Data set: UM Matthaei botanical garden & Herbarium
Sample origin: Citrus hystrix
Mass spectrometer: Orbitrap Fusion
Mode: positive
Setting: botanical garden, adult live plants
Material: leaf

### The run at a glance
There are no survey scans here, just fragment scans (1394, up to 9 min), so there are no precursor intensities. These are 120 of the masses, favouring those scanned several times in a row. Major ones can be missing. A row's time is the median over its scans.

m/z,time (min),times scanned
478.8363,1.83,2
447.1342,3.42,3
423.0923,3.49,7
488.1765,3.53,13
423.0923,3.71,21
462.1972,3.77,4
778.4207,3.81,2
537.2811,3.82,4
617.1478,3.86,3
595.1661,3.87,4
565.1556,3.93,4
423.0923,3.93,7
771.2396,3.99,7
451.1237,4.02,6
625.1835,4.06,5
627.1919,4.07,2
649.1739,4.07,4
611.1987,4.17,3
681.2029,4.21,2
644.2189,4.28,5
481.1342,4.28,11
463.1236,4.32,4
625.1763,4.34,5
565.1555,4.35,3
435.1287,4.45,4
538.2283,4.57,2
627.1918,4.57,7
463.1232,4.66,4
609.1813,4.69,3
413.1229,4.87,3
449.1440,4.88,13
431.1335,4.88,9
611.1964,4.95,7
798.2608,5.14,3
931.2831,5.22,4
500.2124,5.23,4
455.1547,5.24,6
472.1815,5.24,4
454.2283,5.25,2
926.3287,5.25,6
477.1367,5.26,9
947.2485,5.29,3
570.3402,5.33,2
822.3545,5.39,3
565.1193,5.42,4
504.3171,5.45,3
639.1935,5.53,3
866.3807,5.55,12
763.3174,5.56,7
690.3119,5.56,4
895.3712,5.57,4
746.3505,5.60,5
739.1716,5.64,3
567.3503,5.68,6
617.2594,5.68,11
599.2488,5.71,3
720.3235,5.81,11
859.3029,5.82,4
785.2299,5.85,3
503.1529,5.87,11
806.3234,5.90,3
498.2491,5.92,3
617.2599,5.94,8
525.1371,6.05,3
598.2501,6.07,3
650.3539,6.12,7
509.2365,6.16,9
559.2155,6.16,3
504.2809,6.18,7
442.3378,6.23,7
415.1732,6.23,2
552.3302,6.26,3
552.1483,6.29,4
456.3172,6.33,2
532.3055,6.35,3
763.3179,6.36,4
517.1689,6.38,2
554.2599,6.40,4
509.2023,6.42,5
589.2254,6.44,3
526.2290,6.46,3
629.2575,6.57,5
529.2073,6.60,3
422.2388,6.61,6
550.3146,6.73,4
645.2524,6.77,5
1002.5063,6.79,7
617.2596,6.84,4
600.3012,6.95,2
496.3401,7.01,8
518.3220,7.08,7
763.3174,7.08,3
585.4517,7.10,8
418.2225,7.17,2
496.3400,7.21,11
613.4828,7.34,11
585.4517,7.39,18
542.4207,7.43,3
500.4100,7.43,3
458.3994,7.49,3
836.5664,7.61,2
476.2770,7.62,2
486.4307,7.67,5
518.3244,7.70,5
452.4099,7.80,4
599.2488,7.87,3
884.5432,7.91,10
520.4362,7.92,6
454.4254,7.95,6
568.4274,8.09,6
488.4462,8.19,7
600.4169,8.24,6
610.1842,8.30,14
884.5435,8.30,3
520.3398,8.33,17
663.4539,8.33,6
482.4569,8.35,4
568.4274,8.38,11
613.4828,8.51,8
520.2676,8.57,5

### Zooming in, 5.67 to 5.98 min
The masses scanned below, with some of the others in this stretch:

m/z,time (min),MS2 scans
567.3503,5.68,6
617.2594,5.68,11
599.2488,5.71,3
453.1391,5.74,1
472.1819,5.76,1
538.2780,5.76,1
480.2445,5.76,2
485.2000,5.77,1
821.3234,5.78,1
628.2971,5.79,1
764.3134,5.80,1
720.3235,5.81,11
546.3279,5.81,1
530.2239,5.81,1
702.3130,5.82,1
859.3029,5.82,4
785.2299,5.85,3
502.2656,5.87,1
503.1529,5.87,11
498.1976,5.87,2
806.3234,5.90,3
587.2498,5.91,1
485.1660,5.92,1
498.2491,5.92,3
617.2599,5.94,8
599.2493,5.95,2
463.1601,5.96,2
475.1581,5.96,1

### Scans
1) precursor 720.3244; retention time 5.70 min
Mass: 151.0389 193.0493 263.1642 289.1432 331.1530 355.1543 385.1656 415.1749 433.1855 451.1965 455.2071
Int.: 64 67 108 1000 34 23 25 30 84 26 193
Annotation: Likely formula C36H46O14 ([M+NH4]+, ion C36H50NO14+). A better scan would help confirm this. Confidence 0.78.
Peak formulas, by exact mass:
455.2071 C26H31O7+
433.1855 C23H29O8+
289.1432 C17H21O4+
263.1642 C16H23O3+
193.0493 C10H9O4+
151.0389 C8H7O3+

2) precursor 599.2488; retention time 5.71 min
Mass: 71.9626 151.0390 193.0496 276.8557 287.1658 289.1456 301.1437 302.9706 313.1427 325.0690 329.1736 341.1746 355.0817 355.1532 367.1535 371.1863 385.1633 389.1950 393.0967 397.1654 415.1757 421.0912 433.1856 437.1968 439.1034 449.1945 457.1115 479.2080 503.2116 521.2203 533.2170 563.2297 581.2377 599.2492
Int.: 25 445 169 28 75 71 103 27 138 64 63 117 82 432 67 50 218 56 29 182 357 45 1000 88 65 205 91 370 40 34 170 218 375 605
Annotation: Likely formula C32H38O11 ([M+H]+, ion C32H39O11+). Confidence 0.88.
Peak formulas, by exact mass:
599.2492 precursor
581.2377 C32H37O10+ (loss of H2O)
563.2297 C32H35O9+ (loss of 2 H2O)
533.2170 C31H33O8+
479.2080 C28H31O7+
439.1034 C23H19O9+
437.1968 C26H29O6+
433.1856 C23H29O8+
415.1757 C23H27O7+
397.1654 C23H25O6+
389.1950 C22H29O6+
371.1863 C22H27O5+
367.1535 C22H23O5+
355.1532 C21H23O5+
355.0817 C19H15O7+
341.1746 C21H25O4+
313.1427 C19H21O4+
301.1437 C18H21O4+
193.0496 C10H9O4+
151.0390 C8H7O3+

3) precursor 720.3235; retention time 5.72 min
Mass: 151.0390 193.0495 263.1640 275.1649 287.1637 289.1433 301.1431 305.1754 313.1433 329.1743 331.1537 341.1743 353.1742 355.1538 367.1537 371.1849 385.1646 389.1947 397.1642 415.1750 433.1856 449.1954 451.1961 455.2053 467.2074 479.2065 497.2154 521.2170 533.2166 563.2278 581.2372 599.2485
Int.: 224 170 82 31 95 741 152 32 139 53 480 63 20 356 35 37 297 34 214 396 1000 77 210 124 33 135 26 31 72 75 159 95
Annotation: Likely formula C36H46O14 ([M+NH4]+, ion C36H50NO14+). Confidence 0.86.
Peak formulas, by exact mass:
599.2485 C32H39O11+
479.2065 C28H31O7+
455.2053 C26H31O7+
451.1961 C23H31O9+
449.1954 C27H29O6+
433.1856 C23H29O8+
415.1750 C23H27O7+
397.1642 C23H25O6+
385.1646 C22H25O6+
355.1538 C21H23O5+
341.1743 C21H25O4+
331.1537 C19H23O5+
329.1743 C20H25O4+
313.1433 C19H21O4+
301.1431 C18H21O4+
289.1433 C17H21O4+
287.1637 C18H23O3+
263.1640 C16H23O3+
193.0495 C10H9O4+
151.0390 C8H7O3+

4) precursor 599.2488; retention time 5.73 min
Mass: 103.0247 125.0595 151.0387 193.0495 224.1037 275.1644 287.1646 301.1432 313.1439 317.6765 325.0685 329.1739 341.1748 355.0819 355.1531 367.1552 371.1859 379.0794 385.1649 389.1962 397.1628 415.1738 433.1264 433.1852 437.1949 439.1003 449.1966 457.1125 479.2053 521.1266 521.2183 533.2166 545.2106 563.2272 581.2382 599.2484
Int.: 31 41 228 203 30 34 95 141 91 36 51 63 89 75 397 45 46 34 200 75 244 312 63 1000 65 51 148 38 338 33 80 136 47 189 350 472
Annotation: Likely formula C32H38O11 ([M+H]+, ion C32H39O11+). Confidence 0.88.
Peak formulas, by exact mass:
599.2484 precursor
581.2382 C32H37O10+ (loss of H2O)
563.2272 C32H35O9+ (loss of 2 H2O)
533.2166 C31H33O8+
521.2183 C30H33O8+ (loss of C2H6O3)
479.2053 C28H31O7+
449.1966 C27H29O6+
437.1949 C26H29O6+
433.1852 C23H29O8+
389.1962 C22H29O6+
385.1649 C22H25O6+
371.1859 C22H27O5+
367.1552 C22H23O5+
355.1531 C21H23O5+
355.0819 C19H15O7+
341.1748 C21H25O4+
329.1739 C20H25O4+
313.1439 C19H21O4+
301.1432 C18H21O4+
287.1646 C18H23O3+
193.0495 C10H9O4+
151.0387 C8H7O3+
125.0595 C7H9O2+

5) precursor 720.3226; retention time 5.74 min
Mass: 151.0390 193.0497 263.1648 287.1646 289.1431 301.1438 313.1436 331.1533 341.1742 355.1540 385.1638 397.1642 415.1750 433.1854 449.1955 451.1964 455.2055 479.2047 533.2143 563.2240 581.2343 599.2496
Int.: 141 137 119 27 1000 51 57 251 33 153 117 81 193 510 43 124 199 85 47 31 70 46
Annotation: Likely formula C36H46O14 ([M+NH4]+, ion C36H50NO14+). Confidence 0.85.
Peak formulas, by exact mass:
599.2496 C32H39O11+
455.2055 C26H31O7+
451.1964 C23H31O9+
449.1955 C27H29O6+
433.1854 C23H29O8+
415.1750 C23H27O7+
397.1642 C23H25O6+
385.1638 C22H25O6+
355.1540 C21H23O5+
331.1533 C19H23O5+
313.1436 C19H21O4+
301.1438 C18H21O4+
289.1431 C17H21O4+
263.1648 C16H23O3+
193.0497 C10H9O4+
151.0390 C8H7O3+

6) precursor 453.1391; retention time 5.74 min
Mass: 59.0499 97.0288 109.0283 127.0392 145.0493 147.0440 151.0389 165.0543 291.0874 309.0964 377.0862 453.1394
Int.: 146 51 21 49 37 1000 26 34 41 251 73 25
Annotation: Ion formula probably C21H25O11+. Confidence 0.84.
Peak formulas, by exact mass:
453.1394 precursor
377.0862 C18H17O9+ (loss of C3H8O2)
309.0964 C15H17O7+
291.0874 C15H15O6+
147.0440 C9H7O2+
127.0392 C6H7O3+
97.0288 C5H5O2+
59.0499 C3H7O+

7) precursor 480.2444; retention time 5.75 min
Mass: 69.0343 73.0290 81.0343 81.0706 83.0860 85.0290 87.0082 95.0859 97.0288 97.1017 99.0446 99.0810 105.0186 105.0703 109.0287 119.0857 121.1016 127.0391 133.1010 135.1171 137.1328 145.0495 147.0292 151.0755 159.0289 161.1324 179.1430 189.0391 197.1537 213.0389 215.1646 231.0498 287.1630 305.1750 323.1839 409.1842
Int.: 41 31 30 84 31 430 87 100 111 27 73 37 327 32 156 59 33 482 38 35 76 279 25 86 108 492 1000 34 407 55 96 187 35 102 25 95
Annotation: Likely formula C21H34O11 ([M+NH4]+, ion C21H38NO11+). Confidence 0.99.
Peak formulas, by exact mass:
305.1750 C18H25O4+
231.0498 C9H11O7+
215.1646 C12H23O3+
213.0389 C9H9O6+
197.1537 C12H21O2+
179.1430 C12H19O+
161.1324 C12H17+
159.0289 C6H7O5+
151.0755 C9H11O2+
145.0495 C6H9O4+
137.1328 C10H17+
127.0391 C6H7O3+
119.0857 C9H11+
109.0287 C6H5O2+
105.0186 C3H5O4+
99.0446 C5H7O2+
97.0288 C5H5O2+
95.0859 C7H11+
87.0082 C3H3O3+
85.0290 C4H5O2+
81.0706 C6H9+
69.0343 C4H5O+

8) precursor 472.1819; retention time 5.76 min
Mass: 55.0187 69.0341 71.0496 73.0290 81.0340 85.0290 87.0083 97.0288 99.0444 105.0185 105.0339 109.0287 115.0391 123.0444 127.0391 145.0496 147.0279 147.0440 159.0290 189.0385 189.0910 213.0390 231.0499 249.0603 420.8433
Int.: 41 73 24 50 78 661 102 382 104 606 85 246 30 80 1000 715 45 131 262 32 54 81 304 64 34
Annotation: Likely formula C21H26O11 ([M+NH4]+, ion C21H30NO11+). Confidence 0.99.
Peak formulas, by exact mass:
249.0603 C9H13O8+
231.0499 C9H11O7+
213.0390 C9H9O6+
189.0910 C12H13O2+
159.0290 C6H7O5+
147.0440 C9H7O2+
147.0279 C5H7O5+
145.0496 C6H9O4+
127.0391 C6H7O3+
123.0444 C7H7O2+
109.0287 C6H5O2+
105.0339 C7H5O+
105.0185 C3H5O4+
99.0444 C5H7O2+
97.0288 C5H5O2+
87.0083 C3H3O3+
85.0290 C4H5O2+
81.0340 C5H5O+
73.0290 C3H5O2+
69.0341 C4H5O+
55.0187 C3H3O+

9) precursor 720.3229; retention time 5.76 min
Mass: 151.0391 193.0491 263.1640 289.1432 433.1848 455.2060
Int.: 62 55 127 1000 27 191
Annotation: Likely formula C36H46O14 ([M+NH4]+, ion C36H50NO14+). A better scan would help confirm this. Confidence 0.80.
Peak formulas, by exact mass:
455.2060 C26H31O7+
289.1432 C17H21O4+
263.1640 C16H23O3+
193.0491 C10H9O4+
151.0391 C8H7O3+

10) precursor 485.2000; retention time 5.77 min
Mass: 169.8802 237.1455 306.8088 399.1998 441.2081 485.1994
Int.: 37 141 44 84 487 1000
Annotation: Appears at about the same time as scan 7, and together they fit one molecule, C21H34O11, as [M+NH4]+ there and [M+Na]+ here. The ion is then C21H34NaO11+.

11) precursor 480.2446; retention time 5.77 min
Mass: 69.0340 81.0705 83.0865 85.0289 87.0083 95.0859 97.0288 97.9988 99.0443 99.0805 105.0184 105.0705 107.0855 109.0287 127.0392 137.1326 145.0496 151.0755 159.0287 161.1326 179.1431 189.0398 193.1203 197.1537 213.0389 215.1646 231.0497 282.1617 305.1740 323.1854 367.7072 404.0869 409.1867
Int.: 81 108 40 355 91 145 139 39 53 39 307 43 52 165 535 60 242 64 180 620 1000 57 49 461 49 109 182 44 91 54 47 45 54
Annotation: Likely formula C21H34O11 ([M+NH4]+, ion C21H38NO11+). Confidence 0.99.
Peak formulas, by exact mass:
409.1867 C21H29O8+
323.1854 C18H27O5+
305.1740 C18H25O4+
231.0497 C9H11O7+
215.1646 C12H23O3+
213.0389 C9H9O6+
197.1537 C12H21O2+
189.0398 C7H9O6+
179.1431 C12H19O+
161.1326 C12H17+
159.0287 C6H7O5+
151.0755 C9H11O2+
145.0496 C6H9O4+
137.1326 C10H17+
127.0392 C6H7O3+
109.0287 C6H5O2+
107.0855 C8H11+
105.0705 C8H9+
105.0184 C3H5O4+
99.0443 C5H7O2+
97.0288 C5H5O2+
95.0859 C7H11+
87.0083 C3H3O3+
85.0289 C4H5O2+
83.0865 C6H11+
81.0705 C6H9+
69.0340 C4H5O+

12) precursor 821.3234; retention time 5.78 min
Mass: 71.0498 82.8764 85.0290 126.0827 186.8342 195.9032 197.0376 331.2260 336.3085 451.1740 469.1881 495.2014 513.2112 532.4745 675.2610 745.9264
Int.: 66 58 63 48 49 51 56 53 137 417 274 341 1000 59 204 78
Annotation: Ion formula probably C40H53O18+. Confidence 0.60.
Peak formulas, by exact mass:
513.2112 C28H33O9+
495.2014 C28H31O8+
451.1740 C26H27O7+
331.2260 C21H31O3+
85.0290 C4H5O2+
71.0498 C4H7O+

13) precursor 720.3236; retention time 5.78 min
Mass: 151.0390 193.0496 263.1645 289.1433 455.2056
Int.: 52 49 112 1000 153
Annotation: Likely formula C36H46O14 ([M+NH4]+, ion C36H50NO14+). A better scan would help confirm this. Confidence 0.78.
Peak formulas, by exact mass:
455.2056 C26H31O7+
289.1433 C17H21O4+
263.1645 C16H23O3+
193.0496 C10H9O4+
151.0390 C8H7O3+

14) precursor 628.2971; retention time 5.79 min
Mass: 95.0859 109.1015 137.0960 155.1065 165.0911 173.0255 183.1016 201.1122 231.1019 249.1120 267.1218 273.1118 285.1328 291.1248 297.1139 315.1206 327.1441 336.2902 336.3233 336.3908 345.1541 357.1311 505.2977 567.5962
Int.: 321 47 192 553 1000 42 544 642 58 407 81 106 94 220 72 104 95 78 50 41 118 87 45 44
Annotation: Fragments with one fitting formula: 155.1065 C9H15O2+, 137.0960 C9H13O+, 95.0859 C7H11+.

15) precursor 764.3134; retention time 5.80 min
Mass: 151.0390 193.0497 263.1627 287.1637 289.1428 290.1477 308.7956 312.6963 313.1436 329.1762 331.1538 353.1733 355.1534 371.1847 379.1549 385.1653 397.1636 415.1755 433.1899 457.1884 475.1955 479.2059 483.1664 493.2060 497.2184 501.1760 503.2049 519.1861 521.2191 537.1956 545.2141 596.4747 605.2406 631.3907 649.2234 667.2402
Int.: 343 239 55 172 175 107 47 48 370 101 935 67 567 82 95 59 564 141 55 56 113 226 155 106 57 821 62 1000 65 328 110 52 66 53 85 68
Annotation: Ion formula probably C37H50NO16+. A better scan would help confirm this. Confidence 0.72.
Peak formulas, by exact mass:
667.2402 C35H39O13+
605.2406 C34H37O10+
537.1956 C26H33O12+
521.2191 C30H33O8+
519.1861 C26H31O11+
501.1760 C26H29O10+
497.2184 C28H33O8+
493.2060 C25H33O10+
483.1664 C26H27O9+
479.2059 C28H31O7+
475.1955 C25H31O9+
415.1755 C23H27O7+
397.1636 C23H25O6+
385.1653 C22H25O6+
379.1549 C23H23O5+
371.1847 C22H27O5+
355.1534 C21H23O5+
331.1538 C19H23O5+
313.1436 C19H21O4+
289.1428 C17H21O4+
287.1637 C18H23O3+
193.0497 C10H9O4+
151.0390 C8H7O3+

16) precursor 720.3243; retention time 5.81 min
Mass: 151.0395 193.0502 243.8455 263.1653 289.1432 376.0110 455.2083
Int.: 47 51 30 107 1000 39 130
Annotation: Ion formula probably C36H50NO14+. A better scan would help confirm this. Confidence 0.74.
Peak formulas, by exact mass:
455.2083 C26H31O7+
289.1432 C17H21O4+
263.1653 C16H23O3+
193.0502 C10H9O4+
151.0395 C8H7O3+

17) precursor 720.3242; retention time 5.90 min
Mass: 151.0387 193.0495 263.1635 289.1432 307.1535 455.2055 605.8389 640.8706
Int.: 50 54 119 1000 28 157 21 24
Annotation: Ion formula probably C36H50NO14+. A better scan would help confirm this. Confidence 0.63.
Peak formulas, by exact mass:
455.2055 C26H31O7+
289.1432 C17H21O4+
263.1635 C16H23O3+
193.0495 C10H9O4+
151.0387 C8H7O3+

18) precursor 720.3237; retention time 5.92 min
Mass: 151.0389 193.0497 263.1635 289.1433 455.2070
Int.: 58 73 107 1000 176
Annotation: Tentative formulas, best first: C36H50NO14+, score 0.36.

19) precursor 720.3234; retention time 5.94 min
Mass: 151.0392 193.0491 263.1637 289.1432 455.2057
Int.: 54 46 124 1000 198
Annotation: Tentative formulas, best first: C36H50NO14+, score 0.61. If C36H50NO14+: fragment formulas: 455.2057 C26H31O7+, 289.1432 C17H21O4+, 263.1637 C16H23O3+, 193.0491 C10H9O4+, 151.0392 C8H7O3+.

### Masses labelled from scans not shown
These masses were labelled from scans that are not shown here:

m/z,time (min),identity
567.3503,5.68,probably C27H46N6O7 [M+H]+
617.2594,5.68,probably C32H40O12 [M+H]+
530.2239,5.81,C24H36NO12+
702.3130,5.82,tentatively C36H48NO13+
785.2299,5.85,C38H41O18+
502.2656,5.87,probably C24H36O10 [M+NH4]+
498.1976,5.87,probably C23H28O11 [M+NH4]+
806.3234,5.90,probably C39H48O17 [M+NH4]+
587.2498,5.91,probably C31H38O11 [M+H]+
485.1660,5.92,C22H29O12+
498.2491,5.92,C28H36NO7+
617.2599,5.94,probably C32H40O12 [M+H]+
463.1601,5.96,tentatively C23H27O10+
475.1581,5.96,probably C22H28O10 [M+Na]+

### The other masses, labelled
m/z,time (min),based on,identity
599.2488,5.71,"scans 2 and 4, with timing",probably [M+H-H2O]+ of the molecule that gives 617.2594 (C32H40O12)
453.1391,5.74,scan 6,tentatively C21H25O11+
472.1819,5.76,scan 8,probably C21H26O11 [M+NH4]+
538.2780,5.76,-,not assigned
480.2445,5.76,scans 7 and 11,probably C21H34O11 [M+NH4]+
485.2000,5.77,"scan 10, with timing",probably [M+Na]+ of the molecule that gives 480.2445 (C21H34O11)
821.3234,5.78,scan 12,tentatively C40H53O18+
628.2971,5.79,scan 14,not assigned
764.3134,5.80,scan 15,tentatively C37H50NO16+
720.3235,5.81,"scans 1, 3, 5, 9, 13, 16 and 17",probably C36H46O14 [M+NH4]+
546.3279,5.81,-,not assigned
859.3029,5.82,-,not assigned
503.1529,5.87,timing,probably [M+Na]+ of the molecule that gives 498.1976 (C23H28O11)
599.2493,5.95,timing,probably [M+H-H2O]+ of the molecule that gives 617.2599 (C32H40O12)

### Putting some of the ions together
- At 5.68 min, 2 masses probably come from one molecule, C32H40O12: 617.2594 [M+H]+ and 599.2488 [M+H-H2O]+.
- At 5.76 min, 2 masses probably come from one molecule, C21H34O11: 480.2445 [M+NH4]+ and 485.2000 [M+Na]+.
- At 5.87 min, 2 masses probably come from one molecule, C23H28O11: 498.1976 [M+NH4]+ and 503.1529 [M+Na]+.
- At 5.94 min, 2 masses probably come from one molecule, C32H40O12: 617.2599 [M+H]+ and 599.2493 [M+H-H2O]+.